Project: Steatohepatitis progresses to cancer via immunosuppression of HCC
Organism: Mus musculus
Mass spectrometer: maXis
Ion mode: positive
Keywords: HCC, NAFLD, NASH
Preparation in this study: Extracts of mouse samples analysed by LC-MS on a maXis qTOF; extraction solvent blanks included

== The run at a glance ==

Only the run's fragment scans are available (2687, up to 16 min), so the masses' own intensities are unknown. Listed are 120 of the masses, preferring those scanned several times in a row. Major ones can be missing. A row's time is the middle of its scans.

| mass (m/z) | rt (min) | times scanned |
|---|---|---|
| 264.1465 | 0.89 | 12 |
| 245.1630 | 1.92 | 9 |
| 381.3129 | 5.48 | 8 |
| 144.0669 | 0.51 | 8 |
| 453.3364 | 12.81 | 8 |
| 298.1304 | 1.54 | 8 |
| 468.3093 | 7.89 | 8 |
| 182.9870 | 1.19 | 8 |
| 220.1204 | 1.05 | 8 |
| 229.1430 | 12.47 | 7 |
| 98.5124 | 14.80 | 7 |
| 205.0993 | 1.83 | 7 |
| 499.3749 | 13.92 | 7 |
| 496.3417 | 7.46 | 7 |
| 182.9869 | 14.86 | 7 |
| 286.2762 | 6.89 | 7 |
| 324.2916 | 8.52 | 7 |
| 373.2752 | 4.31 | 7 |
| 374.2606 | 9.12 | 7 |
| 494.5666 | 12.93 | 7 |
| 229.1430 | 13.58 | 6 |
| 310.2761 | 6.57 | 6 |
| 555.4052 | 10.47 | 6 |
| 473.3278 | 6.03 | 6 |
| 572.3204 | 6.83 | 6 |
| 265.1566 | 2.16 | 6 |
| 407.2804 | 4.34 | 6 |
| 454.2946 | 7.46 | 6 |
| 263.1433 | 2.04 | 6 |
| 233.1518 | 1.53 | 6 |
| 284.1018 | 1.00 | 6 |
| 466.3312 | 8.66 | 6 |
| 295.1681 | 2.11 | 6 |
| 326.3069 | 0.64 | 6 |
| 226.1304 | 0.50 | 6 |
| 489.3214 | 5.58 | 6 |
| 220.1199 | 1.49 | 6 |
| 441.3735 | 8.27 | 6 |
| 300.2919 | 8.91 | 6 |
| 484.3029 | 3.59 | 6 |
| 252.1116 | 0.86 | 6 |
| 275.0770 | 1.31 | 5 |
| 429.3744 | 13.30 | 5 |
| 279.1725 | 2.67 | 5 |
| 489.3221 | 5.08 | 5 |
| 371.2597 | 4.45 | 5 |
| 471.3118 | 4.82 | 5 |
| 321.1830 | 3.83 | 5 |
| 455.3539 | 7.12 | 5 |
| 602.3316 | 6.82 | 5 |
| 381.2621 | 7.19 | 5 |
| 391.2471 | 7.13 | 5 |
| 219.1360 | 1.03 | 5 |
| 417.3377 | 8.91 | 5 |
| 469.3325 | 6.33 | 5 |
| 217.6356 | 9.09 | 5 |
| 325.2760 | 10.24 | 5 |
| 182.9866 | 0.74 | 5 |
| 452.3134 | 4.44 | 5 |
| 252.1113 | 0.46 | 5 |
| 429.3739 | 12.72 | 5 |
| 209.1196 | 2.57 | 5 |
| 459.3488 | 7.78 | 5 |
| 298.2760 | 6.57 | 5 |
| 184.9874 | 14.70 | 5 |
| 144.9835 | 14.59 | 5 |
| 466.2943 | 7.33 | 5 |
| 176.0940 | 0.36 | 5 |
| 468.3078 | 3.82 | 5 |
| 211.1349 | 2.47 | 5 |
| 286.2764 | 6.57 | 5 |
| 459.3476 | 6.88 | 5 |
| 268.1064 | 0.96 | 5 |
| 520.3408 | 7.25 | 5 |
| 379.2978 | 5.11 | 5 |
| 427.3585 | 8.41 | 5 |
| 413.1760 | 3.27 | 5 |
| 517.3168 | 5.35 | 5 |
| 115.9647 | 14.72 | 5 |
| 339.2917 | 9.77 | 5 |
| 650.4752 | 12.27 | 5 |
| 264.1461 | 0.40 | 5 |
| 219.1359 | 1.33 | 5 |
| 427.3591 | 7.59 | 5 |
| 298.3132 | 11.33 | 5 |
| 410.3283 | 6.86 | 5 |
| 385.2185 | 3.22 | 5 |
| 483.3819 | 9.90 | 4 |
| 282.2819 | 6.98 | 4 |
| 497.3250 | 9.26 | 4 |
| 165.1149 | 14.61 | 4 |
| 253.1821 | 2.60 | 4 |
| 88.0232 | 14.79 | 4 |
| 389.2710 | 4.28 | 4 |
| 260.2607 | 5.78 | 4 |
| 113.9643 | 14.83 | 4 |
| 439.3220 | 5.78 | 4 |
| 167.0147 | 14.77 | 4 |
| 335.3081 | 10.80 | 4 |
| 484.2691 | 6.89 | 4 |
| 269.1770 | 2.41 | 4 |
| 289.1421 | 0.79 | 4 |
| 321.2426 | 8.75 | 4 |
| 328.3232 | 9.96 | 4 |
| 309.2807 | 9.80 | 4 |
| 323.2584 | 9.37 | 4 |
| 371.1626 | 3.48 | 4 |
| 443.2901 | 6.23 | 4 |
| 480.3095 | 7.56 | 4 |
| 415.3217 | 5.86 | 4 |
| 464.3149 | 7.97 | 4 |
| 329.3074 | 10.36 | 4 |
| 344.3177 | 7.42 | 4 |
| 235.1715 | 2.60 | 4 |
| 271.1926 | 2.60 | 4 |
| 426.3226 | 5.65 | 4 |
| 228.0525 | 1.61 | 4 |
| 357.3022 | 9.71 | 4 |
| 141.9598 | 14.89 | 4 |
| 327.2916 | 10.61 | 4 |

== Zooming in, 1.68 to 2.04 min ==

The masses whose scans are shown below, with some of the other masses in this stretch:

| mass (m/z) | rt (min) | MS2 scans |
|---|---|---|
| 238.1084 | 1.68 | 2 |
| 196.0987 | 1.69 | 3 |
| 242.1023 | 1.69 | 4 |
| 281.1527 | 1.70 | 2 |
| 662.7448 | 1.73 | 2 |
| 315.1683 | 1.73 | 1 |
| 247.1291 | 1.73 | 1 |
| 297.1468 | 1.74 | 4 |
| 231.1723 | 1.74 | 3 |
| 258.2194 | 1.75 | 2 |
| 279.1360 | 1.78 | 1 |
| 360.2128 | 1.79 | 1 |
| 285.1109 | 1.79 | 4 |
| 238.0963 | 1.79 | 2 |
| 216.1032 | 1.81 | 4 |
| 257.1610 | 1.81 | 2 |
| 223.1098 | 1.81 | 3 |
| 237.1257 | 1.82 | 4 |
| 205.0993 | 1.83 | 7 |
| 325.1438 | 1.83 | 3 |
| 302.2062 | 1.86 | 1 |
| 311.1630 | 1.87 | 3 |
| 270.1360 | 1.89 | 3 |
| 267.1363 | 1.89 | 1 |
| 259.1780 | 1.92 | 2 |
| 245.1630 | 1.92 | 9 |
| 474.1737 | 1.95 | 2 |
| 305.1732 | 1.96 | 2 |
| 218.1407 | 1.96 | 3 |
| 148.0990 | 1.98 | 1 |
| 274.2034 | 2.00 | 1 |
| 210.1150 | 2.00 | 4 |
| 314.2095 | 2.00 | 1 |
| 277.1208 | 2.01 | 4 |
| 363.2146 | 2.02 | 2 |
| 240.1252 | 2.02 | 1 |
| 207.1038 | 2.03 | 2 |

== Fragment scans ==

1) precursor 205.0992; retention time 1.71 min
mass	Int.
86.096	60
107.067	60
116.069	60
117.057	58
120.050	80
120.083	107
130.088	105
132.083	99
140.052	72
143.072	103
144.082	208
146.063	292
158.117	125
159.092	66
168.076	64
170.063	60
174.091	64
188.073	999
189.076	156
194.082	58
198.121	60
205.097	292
The ion is C11H13N2O2+. A better scan would help confirm this.

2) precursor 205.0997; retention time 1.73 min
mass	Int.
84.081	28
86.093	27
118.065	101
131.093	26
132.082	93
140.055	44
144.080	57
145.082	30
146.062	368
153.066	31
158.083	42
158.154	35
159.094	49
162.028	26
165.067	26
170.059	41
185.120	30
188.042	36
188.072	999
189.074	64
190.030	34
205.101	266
Likely Tryptophan, NC(Cc1c[nH]c2ccccc12)C(=O)O (C11H12N2O2, [M+H]+). Likely class: Indoles and derivatives.
Possible structures for C11H12N2O2 [M+H]+ (probability):
  Tryptophan, NC(Cc1c[nH]c2ccccc12)C(=O)O, p=0.81
  not listed, p=0.19
Peak assignments:
  m/z 188.072 C11H10NO2+ loss of NH3
  m/z 159.094 C10H11N2+ tryptophan immonium
  m/z 146.062 C9H8NO+ loss of C2H5NO
  m/z 144.080 C10H10N+ loss of CH3NO2
  m/z 132.082 C9H10N+ loss of C2H3NO2
  m/z 118.065 C8H8N+ loss of C3H5NO2

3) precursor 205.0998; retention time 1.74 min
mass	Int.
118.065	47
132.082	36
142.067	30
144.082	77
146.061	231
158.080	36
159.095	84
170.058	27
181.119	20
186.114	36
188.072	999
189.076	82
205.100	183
Likely Tryptophan, NC(Cc1c[nH]c2ccccc12)C(=O)O (C11H12N2O2, [M+H]+).
Possible structures for C11H12N2O2 [M+H]+ (probability):
  Tryptophan, NC(Cc1c[nH]c2ccccc12)C(=O)O, p=0.83
  not listed, p=0.17
Peak assignments:
  m/z 205.100 C11H13N2O2+ (precursor)
  m/z 188.072 C11H10NO2+ loss of NH3
  m/z 146.061 C9H8NO+ loss of C2H5NO
  m/z 144.082 C10H10N+ loss of CH3NO2
  m/z 118.065 C8H8N+ loss of C3H5NO2

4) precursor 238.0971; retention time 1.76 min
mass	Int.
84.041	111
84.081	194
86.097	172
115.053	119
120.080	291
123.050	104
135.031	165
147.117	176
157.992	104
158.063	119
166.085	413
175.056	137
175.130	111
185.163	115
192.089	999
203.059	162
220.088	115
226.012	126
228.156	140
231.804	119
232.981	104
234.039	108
Precursor loses H2O to 220.088, H2O + NH3 to 203.059. Low-mass fragments fit 86.097 C5H12N+, 84.081 C5H10N+. Often a marker: 86.097 (leucine or isoleucine immonium), 84.081 (lysine or pipecolate immonium); isomers are possible.

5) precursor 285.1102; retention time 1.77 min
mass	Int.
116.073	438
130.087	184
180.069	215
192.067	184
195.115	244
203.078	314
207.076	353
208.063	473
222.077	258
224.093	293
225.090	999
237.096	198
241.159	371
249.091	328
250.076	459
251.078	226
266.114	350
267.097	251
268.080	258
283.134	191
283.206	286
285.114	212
The ion is C12H17N2O6+. A better scan would help confirm this.

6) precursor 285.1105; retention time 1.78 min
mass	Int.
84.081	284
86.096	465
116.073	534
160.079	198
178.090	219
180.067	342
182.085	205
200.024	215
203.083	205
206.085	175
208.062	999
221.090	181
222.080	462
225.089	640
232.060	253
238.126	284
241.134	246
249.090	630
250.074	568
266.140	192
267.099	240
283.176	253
The ion is C12H17N2O6+. A better scan would help confirm this.
Peak assignments:
  m/z 267.099 C12H15N2O5+ loss of H2O
  m/z 250.074 C12H12NO5+ loss of H2O + NH3
  m/z 249.090 C12H13N2O4+ loss of 2 H2O
  m/z 232.060 C12H10NO4+ loss of 2 H2O + NH3
  m/z 225.089 C10H13N2O4+ loss of C2H4O2
  m/z 208.062 C10H10NO4+ loss of C2H7NO2
  m/z 203.083 C11H11N2O2+
  m/z 180.067 C9H10NO3+
  m/z 86.096 C5H12N+
  m/z 84.081 C5H10N+

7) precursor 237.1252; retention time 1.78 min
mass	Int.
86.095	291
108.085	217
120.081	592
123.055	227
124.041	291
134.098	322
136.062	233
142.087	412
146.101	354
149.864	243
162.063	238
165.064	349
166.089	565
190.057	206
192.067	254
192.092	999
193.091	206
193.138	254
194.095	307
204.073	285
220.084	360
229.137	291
Precursor loses C2H7N to 192.067. Low-mass fragments fit 134.098 C9H12N+.

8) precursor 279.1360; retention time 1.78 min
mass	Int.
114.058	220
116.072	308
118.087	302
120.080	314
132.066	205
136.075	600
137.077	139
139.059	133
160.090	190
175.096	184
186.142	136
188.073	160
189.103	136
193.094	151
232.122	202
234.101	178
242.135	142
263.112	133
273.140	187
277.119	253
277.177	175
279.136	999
Likely tyrosyl-proline, NC(Cc1ccc(O)cc1)C(=O)N1CCCC1C(=O)O or a close isomer (C14H18N2O4, [M+H]+). Likely class: Carboxylic acids and derivatives. A better scan would help confirm this.
Possible structures for C14H18N2O4 [M+H]+ (probability):
  tyrosyl-proline, NC(Cc1ccc(O)cc1)C(=O)N1CCCC1C(=O)O, p=0.31
  not listed, p=0.69
Peak assignments:
  m/z 279.136 C14H19N2O4+ (precursor)
  m/z 189.103 C11H13N2O+ loss of C3H6O3
  m/z 188.073 C11H10NO2+ loss of C3H9NO2
  m/z 175.096 C8H15O4+
  m/z 136.075 C8H10NO+
  m/z 132.066 C5H10NO3+
  m/z 120.080 C8H10N+
  m/z 118.087 C5H12NO2+
  m/z 116.072 C5H10NO2+

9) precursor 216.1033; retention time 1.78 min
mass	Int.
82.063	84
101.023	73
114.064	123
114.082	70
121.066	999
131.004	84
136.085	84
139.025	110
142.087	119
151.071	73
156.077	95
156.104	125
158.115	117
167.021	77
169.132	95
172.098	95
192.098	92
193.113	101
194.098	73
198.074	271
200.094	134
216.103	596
The ion is C13H14NO2+. A better scan would help confirm this.

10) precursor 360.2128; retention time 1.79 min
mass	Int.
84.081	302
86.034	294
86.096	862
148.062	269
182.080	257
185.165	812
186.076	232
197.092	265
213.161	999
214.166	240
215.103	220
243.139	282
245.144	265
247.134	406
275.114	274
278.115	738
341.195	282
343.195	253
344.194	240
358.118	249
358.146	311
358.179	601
Low-mass fragments fit 86.096 C5H12N+, 84.081 C5H10N+. Often a marker: 86.096 (leucine or isoleucine immonium), 84.081 (lysine or pipecolate immonium); isomers are possible.

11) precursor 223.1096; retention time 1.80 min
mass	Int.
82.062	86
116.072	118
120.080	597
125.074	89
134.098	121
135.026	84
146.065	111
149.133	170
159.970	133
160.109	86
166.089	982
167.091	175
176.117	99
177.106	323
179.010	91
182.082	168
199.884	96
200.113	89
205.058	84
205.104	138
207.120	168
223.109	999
Tentative composition C11H15N2O3+.

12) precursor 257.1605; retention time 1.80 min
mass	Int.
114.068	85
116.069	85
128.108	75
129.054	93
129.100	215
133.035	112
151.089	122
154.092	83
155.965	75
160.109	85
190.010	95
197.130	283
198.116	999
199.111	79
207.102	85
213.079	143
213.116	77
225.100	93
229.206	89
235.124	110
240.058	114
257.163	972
The ion is C11H21N4O3+. A better scan would help confirm this.

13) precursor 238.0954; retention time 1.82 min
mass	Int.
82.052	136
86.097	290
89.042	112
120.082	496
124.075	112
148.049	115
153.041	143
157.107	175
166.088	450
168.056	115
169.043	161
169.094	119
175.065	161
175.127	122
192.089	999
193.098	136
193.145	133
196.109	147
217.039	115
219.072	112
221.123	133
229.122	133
Precursor loses CH2O2 to 192.089. Low-mass fragments fit 120.082 C8H10N+, 86.097 C5H12N+. Often a marker: 120.082 (phenylalanine immonium), 86.097 (leucine or isoleucine immonium); isomers are possible.

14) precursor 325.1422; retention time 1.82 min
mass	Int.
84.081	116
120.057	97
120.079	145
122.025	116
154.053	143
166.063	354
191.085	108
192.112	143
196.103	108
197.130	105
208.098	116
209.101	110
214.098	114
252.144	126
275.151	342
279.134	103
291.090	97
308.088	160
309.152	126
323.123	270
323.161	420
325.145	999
Low-mass fragments fit 84.081 C5H10N+. Often a marker: 84.081 (lysine or pipecolate immonium); isomers are possible.

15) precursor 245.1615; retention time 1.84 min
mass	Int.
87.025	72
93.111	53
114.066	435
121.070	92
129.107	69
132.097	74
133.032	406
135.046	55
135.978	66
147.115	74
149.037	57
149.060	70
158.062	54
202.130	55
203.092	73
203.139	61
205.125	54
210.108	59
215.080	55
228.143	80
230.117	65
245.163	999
Tentative composition C10H21N4O3+. A better scan would help confirm this.

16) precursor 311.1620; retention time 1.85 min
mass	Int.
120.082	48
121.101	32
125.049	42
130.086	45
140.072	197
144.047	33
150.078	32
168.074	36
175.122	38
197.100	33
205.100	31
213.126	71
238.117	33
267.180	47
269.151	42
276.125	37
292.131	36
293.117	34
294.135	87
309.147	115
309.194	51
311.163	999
Ion C15H23N2O5+, likely [M+H]+ of C15H22N2O5; structure open. Likely class: Carboxylic acids and derivatives. A better scan would help confirm this.
Peak assignments:
  m/z 311.163 C15H23N2O5+ (precursor)
  m/z 294.135 C15H20NO5+ loss of NH3
  m/z 276.125 C15H18NO4+ loss of H2O + NH3
  m/z 269.151 C13H21N2O4+ loss of C2H2O
  m/z 205.100 C11H13N2O2+
  m/z 140.072 C7H10NO2+
  m/z 130.086 C6H12NO2+
  m/z 121.101 C9H13+
  m/z 120.082 C8H10N+

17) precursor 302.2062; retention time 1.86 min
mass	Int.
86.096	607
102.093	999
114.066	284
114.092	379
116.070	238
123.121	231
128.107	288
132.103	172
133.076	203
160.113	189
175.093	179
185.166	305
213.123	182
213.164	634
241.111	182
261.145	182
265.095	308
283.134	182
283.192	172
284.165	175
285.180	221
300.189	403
Precursor loses NH3 to 285.180. Low-mass fragments fit 116.070 C5H10NO2+, 102.093 C5H12NO+, 86.096 C5H12N+. Often a marker: 86.096 (leucine or isoleucine immonium); isomers are possible.

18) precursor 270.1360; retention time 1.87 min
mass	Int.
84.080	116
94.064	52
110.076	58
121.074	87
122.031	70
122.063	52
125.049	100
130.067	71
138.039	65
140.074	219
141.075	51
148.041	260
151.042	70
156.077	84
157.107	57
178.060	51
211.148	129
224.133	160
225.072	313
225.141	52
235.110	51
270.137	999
Tentative composition C13H20NO5+. A better scan would help confirm this.

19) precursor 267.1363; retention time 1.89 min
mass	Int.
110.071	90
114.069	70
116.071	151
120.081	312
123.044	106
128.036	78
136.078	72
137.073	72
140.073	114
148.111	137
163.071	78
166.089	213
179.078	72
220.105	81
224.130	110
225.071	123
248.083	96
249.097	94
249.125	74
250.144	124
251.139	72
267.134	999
Tentative composition C13H19N2O4+. A better scan would help confirm this.

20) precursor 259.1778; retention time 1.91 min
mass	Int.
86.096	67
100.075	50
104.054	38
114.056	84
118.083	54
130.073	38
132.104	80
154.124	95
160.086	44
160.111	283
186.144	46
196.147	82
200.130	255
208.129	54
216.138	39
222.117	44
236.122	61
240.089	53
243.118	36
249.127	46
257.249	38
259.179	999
Low-mass fragments fit 114.056 C5H8NO2+, 86.096 C5H12N+. Often a marker: 86.096 (leucine or isoleucine immonium); isomers are possible. Formula candidates: C11H23N4O3+, score 0.12.

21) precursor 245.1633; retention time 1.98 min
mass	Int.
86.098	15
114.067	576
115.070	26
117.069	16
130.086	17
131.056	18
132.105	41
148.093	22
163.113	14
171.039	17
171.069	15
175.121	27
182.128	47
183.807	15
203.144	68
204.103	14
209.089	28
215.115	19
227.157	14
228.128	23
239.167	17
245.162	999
Ion C10H21N4O3+, likely [M+H]+ of C10H20N4O3; structure open. A better scan would help confirm this.
Peak assignments:
  m/z 245.162 C10H21N4O3+ (precursor)
  m/z 182.128 C9H16N3O+ loss of CH5NO2
  m/z 114.067 C4H8N3O+

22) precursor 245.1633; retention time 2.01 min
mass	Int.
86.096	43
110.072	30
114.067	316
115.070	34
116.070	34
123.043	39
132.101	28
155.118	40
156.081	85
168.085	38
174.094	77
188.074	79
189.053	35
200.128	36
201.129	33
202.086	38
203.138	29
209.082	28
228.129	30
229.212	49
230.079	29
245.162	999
Tentative composition C10H21N4O3+. A better scan would help confirm this.

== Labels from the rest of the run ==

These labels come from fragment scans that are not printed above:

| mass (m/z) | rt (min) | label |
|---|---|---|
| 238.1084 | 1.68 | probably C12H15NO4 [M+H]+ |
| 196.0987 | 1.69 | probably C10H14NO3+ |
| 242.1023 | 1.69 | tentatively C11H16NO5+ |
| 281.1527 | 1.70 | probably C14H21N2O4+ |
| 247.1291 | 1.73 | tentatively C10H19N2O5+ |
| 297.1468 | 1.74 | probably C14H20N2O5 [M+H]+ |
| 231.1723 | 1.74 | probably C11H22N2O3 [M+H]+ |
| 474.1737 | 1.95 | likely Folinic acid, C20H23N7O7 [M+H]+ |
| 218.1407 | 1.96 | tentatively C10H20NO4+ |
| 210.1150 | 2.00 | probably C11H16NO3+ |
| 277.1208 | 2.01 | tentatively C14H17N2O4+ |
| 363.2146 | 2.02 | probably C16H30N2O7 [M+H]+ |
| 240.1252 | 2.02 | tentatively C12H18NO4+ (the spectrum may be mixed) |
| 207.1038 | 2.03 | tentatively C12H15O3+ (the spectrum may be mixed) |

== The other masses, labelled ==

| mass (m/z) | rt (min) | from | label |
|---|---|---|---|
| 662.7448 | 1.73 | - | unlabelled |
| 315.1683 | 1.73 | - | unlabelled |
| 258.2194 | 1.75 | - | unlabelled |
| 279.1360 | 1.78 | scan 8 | likely tyrosyl-proline or an isomer, C14H18N2O4 [M+H]+ |
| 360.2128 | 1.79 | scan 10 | unlabelled |
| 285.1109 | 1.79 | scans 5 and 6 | probably C12H17N2O6+ |
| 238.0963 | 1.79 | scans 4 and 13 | unlabelled |
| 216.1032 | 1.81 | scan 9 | probably C13H14NO2+ |
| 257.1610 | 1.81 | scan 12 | probably C11H21N4O3+ |
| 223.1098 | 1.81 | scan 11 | tentatively C11H15N2O3+ |
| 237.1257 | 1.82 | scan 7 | unlabelled |
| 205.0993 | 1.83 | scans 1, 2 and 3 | likely Tryptophan, C11H12N2O2 [M+H]+ |
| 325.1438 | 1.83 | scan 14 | unlabelled |
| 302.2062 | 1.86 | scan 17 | unlabelled |
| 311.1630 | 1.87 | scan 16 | probably C15H22N2O5 [M+H]+ |
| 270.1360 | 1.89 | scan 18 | tentatively C13H20NO5+ |
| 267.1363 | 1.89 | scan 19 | tentatively C13H19N2O4+ |
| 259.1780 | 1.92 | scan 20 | unlabelled |
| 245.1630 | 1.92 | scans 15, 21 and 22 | probably C10H20N4O3 [M+H]+ |
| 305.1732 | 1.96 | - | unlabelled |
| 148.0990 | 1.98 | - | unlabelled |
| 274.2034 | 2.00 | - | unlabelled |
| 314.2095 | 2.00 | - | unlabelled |